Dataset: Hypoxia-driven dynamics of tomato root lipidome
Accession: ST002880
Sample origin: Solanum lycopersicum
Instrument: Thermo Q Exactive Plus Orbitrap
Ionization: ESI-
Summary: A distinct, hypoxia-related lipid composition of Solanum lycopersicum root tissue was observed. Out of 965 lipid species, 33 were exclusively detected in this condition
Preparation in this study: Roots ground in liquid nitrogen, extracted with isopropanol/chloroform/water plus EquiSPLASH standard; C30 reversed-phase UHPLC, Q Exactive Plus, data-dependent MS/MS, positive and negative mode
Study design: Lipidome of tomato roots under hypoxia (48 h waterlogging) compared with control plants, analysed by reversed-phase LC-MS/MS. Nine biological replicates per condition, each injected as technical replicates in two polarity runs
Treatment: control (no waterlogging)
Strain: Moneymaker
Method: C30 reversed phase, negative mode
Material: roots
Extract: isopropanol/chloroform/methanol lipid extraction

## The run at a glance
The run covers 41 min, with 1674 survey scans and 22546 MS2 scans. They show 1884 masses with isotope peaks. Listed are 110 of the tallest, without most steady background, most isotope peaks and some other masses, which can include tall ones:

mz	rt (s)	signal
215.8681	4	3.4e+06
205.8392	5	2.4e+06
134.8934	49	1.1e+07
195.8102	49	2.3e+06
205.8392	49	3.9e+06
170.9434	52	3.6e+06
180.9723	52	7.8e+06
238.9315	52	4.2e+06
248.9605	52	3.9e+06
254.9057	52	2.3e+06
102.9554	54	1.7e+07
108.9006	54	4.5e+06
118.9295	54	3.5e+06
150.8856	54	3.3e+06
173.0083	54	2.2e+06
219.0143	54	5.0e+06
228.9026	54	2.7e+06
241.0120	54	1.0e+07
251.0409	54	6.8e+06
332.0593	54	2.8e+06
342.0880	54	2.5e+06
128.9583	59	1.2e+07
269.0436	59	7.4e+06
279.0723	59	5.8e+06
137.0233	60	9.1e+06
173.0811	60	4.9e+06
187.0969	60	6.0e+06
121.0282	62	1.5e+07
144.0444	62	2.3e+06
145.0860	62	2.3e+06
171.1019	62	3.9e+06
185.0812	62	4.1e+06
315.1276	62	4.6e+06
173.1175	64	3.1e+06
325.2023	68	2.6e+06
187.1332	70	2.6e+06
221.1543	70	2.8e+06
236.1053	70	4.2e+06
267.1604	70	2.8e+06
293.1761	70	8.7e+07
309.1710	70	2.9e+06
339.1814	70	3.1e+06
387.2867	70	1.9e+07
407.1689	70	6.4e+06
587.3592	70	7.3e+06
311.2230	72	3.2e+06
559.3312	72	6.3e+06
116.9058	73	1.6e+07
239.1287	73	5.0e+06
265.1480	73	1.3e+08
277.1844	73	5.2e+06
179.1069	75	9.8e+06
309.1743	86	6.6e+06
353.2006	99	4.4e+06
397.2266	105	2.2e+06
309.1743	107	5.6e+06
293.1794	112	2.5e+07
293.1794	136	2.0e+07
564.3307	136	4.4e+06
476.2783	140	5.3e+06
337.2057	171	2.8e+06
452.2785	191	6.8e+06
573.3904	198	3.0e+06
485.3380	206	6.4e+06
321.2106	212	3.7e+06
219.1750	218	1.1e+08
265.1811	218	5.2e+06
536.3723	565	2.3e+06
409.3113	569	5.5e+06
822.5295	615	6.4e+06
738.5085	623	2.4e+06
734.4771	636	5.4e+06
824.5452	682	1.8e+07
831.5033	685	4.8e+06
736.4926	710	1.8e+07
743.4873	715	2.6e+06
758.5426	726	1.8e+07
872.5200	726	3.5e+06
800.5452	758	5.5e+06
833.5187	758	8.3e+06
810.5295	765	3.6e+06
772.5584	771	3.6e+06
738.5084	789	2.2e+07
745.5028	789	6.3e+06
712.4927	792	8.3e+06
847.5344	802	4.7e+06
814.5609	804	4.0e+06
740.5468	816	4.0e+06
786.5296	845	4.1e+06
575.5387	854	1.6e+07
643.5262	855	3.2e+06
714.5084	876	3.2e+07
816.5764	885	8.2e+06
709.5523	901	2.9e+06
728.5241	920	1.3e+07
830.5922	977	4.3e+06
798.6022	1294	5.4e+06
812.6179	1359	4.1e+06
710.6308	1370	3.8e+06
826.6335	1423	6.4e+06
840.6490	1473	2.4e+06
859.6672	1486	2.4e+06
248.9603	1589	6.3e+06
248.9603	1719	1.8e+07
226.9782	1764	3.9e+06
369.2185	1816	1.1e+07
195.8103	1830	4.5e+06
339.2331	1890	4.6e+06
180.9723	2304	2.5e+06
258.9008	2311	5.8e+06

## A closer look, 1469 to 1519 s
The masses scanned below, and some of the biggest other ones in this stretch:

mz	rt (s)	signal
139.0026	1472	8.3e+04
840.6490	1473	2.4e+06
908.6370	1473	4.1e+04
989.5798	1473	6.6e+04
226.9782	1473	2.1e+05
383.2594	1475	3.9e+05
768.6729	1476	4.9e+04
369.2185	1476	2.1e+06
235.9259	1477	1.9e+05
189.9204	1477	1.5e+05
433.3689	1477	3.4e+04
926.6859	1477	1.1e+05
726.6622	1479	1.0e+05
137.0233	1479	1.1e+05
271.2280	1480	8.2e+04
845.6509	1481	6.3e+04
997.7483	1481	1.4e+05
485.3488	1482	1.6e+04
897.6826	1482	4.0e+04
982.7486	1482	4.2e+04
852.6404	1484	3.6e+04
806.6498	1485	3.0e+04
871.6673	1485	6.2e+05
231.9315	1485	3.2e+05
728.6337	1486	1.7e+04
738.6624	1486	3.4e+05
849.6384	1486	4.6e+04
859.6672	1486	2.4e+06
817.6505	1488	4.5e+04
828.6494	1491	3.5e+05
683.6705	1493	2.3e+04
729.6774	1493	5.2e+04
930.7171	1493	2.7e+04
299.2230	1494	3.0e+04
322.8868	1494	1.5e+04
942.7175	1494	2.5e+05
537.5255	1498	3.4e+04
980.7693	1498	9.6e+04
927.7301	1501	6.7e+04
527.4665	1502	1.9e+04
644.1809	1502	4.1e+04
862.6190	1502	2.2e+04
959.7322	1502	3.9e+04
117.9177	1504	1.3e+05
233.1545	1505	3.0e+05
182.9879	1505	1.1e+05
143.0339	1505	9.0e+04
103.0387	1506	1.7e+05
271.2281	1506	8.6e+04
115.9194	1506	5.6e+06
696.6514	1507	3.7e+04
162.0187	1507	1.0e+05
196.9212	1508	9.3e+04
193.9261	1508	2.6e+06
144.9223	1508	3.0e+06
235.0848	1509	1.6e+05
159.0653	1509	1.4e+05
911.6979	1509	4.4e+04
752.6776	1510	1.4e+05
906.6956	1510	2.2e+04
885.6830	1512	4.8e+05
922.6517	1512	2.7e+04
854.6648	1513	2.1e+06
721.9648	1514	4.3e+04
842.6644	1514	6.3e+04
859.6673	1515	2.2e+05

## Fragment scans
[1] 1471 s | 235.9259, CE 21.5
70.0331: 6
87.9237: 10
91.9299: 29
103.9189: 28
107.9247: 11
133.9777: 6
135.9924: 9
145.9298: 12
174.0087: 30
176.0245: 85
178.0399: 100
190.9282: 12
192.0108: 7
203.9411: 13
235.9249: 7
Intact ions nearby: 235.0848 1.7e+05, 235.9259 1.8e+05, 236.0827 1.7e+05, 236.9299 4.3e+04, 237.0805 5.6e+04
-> Likely inorganic or metal-containing ion. The spectrum may be mixed.

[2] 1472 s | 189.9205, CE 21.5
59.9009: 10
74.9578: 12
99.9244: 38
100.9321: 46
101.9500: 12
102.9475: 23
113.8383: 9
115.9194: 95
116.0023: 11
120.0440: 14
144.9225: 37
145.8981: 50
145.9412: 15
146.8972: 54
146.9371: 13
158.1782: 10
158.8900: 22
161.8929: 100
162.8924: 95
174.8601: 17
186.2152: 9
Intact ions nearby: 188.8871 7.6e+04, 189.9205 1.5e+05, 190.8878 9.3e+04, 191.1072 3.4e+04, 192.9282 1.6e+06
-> Likely inorganic or metal-containing ion.

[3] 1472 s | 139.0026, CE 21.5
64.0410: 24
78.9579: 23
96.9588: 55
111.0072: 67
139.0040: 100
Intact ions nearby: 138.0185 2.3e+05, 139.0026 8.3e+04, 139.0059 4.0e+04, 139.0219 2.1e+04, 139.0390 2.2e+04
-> C6H3O4-; most likely C6H4O4 as [M-H]-. No structure assigned. The spectrum may be mixed.

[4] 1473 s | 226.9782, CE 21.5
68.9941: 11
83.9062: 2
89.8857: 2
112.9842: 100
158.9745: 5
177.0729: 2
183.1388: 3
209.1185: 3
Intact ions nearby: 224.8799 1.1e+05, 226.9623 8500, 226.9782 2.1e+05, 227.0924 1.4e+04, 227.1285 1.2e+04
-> Likely inorganic or metal-containing ion. A better scan would help confirm this.

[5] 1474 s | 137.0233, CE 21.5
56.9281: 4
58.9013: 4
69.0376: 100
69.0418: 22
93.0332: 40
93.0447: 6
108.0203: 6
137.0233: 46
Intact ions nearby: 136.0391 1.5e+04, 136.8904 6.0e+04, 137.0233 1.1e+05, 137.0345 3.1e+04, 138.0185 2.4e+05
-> Likely inorganic or metal-containing ion. A better scan would help confirm this.

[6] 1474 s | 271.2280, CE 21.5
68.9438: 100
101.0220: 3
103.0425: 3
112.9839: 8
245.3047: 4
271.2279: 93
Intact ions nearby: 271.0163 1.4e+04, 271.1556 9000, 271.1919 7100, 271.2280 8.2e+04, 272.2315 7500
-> Tentative composition C16H31O3-. A better scan would help confirm this. Much of the strong signal is not assigned to this ion.

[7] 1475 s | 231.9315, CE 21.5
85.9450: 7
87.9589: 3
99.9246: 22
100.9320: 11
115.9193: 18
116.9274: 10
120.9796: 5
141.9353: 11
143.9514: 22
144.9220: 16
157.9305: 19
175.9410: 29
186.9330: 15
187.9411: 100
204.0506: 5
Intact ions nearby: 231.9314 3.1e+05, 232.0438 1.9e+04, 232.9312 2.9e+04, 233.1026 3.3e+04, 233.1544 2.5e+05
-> Likely inorganic or metal-containing ion.

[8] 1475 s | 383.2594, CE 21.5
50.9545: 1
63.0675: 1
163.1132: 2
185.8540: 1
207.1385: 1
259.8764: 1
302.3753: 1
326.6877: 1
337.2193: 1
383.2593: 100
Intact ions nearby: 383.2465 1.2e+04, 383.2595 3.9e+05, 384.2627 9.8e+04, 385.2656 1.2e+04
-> Tentative composition C25H35O3-.

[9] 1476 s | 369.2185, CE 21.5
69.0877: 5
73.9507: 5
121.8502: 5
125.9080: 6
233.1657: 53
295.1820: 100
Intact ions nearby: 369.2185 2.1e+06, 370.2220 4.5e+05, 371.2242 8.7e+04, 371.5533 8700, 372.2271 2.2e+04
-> Composition C22H29N2O3-; not identified further. A better scan would help confirm this.
Assigned peaks:
  233.1657 C14H21N2O- (loss of C8H8O2)
  295.1820 C19H23N2O- (loss of C3H6O2)

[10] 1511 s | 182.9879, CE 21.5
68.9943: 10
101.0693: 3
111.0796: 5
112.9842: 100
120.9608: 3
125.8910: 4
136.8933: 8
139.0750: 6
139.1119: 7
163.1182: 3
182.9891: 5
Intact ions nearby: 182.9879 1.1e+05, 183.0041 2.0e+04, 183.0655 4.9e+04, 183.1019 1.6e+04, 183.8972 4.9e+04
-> Likely inorganic or metal-containing ion. A better scan would help confirm this.

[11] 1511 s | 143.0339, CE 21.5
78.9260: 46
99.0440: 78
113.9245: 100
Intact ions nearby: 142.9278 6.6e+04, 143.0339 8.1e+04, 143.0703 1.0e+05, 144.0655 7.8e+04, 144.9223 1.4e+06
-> Likely inorganic or metal-containing ion. A better scan would help confirm this. The spectrum may be mixed.

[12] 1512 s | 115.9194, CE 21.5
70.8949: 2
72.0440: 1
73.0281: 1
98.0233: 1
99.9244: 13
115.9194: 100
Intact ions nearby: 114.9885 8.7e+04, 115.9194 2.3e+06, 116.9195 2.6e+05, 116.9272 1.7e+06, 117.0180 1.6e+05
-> Likely inorganic or metal-containing ion.

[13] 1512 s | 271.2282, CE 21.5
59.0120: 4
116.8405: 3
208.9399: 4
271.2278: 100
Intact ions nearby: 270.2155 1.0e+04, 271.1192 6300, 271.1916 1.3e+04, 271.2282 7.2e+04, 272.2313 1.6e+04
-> Tentative composition C16H31O3-.

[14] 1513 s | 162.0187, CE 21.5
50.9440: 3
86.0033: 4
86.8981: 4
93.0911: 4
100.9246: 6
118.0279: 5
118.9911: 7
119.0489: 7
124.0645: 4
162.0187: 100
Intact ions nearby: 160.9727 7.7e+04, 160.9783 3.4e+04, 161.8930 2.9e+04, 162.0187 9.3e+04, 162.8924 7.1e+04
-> Likely inorganic or metal-containing ion. A better scan would help confirm this.

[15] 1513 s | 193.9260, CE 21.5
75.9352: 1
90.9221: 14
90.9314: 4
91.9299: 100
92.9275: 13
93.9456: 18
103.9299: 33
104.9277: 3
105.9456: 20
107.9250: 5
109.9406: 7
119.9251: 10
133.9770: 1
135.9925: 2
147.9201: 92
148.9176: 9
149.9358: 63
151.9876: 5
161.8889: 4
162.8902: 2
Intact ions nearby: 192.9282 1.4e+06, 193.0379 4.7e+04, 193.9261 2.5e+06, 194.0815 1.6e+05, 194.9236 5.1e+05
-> Likely inorganic or metal-containing ion.

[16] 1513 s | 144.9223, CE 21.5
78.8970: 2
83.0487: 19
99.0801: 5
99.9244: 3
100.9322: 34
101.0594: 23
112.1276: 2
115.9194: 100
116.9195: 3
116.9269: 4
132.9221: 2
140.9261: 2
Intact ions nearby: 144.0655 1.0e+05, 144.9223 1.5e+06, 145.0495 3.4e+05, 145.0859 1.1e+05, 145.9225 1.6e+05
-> Likely inorganic or metal-containing ion.

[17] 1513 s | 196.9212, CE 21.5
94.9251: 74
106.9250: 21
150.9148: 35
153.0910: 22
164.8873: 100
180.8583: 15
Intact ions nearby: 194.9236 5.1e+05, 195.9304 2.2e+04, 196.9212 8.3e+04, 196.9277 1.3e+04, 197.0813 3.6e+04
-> Likely inorganic or metal-containing ion. The spectrum may be mixed.

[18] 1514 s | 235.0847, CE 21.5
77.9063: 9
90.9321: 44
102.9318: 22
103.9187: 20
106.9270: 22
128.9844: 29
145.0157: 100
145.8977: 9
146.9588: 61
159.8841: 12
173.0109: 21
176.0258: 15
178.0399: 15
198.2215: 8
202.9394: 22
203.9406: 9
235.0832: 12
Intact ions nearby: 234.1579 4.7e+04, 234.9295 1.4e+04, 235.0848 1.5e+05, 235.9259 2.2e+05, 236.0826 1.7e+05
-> Likely inorganic or metal-containing ion. A better scan would help confirm this.

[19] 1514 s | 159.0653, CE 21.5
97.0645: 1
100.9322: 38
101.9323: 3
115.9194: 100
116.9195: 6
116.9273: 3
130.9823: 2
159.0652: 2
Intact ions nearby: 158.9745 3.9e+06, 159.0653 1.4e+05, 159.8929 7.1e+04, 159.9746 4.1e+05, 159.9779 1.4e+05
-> Likely inorganic or metal-containing ion. The spectrum may be mixed.

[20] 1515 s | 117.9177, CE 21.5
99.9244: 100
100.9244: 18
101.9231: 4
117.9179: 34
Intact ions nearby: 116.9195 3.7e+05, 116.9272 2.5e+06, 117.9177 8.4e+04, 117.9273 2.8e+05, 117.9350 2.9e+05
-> Likely inorganic or metal-containing ion. A better scan would help confirm this. The spectrum may be mixed.

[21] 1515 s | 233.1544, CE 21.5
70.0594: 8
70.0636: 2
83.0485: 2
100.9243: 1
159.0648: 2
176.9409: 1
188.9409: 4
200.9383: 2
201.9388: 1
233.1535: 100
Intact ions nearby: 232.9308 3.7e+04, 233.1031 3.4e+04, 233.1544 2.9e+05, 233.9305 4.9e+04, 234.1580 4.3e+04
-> Likely inorganic or metal-containing ion. A better scan would help confirm this.

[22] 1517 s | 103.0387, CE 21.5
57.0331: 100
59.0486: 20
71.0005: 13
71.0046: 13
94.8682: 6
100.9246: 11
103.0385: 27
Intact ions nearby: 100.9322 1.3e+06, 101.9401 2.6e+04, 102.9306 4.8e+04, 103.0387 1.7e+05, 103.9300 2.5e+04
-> Neutral losses: CO2 to 59.0486, CH2O2 to 57.0331.

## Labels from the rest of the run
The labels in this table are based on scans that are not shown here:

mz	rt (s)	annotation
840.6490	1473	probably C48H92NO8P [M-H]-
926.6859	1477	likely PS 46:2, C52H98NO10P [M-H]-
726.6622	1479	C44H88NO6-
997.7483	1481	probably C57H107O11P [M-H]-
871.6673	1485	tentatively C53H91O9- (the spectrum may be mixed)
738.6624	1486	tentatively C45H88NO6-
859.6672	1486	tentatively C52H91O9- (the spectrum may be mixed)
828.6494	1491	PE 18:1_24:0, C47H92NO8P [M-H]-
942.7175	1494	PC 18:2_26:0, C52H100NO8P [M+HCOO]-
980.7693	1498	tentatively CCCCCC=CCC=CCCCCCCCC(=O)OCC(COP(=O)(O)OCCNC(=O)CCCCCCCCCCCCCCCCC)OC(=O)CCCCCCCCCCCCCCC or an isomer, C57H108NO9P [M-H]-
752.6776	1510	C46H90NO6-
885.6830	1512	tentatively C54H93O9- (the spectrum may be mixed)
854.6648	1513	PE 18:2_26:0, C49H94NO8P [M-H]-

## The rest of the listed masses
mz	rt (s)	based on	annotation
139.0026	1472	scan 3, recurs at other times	probably C6H4O4 [M-H]- (the spectrum may be mixed) (perhaps background, or a peak's tail)
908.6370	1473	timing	probably [M-H+HCOONa]- of the molecule that gives 840.6490 (C48H92NO8P)
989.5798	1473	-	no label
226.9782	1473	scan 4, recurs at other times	probably an inorganic or metal-containing ion (perhaps background, or a peak's tail)
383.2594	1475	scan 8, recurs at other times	tentatively C25H35O3- (perhaps background, or a peak's tail)
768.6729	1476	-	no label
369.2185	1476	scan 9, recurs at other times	probably C22H29N2O3- (perhaps background, or a peak's tail)
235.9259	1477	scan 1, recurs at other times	probably an inorganic or metal-containing ion (perhaps background, or a peak's tail)
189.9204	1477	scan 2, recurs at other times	probably an inorganic or metal-containing ion (perhaps background, or a peak's tail)
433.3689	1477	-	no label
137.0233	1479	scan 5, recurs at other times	probably an inorganic or metal-containing ion (perhaps background, or a peak's tail)
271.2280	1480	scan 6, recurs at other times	tentatively C16H31O3- (the spectrum may be mixed) (perhaps background, or a peak's tail)
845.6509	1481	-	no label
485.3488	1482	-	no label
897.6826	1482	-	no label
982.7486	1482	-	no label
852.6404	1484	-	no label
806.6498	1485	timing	probably [M+HCOO+HCOONa]- of the molecule that gives 738.6624 (tentatively C44H87NO4)
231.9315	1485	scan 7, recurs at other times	probably an inorganic or metal-containing ion (perhaps background, or a peak's tail)
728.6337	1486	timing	probably [M+Cl]- of the molecule that gives 738.6624 (tentatively C44H87NO4)
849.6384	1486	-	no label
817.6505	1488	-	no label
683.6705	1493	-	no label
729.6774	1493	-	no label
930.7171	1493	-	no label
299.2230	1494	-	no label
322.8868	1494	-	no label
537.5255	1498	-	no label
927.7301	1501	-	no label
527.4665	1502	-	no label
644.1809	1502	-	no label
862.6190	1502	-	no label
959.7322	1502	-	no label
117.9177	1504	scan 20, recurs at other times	probably an inorganic or metal-containing ion (perhaps background, or a peak's tail)
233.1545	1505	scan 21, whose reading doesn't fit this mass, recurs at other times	no label (perhaps background, or a peak's tail)
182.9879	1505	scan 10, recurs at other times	probably an inorganic or metal-containing ion (perhaps background, or a peak's tail)
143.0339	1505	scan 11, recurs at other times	probably an inorganic or metal-containing ion (perhaps background, or a peak's tail)
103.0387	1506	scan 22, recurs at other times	no label (perhaps background, or a peak's tail)
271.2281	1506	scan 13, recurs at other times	tentatively C16H31O3- (perhaps background, or a peak's tail)
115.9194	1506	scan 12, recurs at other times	probably an inorganic or metal-containing ion (perhaps background, or a peak's tail)
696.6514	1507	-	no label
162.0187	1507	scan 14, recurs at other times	probably an inorganic or metal-containing ion (perhaps background, or a peak's tail)
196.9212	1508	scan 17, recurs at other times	probably an inorganic or metal-containing ion (perhaps background, or a peak's tail)
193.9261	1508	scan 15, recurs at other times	probably an inorganic or metal-containing ion (perhaps background, or a peak's tail)
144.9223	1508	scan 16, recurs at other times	probably an inorganic or metal-containing ion (perhaps background, or a peak's tail)
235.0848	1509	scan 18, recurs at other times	probably an inorganic or metal-containing ion (perhaps background, or a peak's tail)
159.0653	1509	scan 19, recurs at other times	probably an inorganic or metal-containing ion (perhaps background, or a peak's tail)
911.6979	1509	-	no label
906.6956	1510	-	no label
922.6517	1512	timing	probably [M-H+HCOONa]- of the molecule that gives 854.6648 (PE 18:2_26:0)
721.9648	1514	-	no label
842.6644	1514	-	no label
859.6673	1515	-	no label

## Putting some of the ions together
- At 1473 s, 2 masses probably come from one molecule, C48H92NO8P: 840.6490 [M-H]- and 908.6370 [M-H+HCOONa]-.
- At 1486 s, 3 masses probably come from one molecule, C44H87NO4: 738.6624 [M+HCOO]-, 728.6337 [M+Cl]- and 806.6498 [M+HCOO+HCOONa]-.
- At 1513 s, 2 masses probably come from one molecule, PE 18:2_26:0 (C49H94NO8P): 854.6648 [M-H]- and 922.6517 [M-H+HCOONa]-.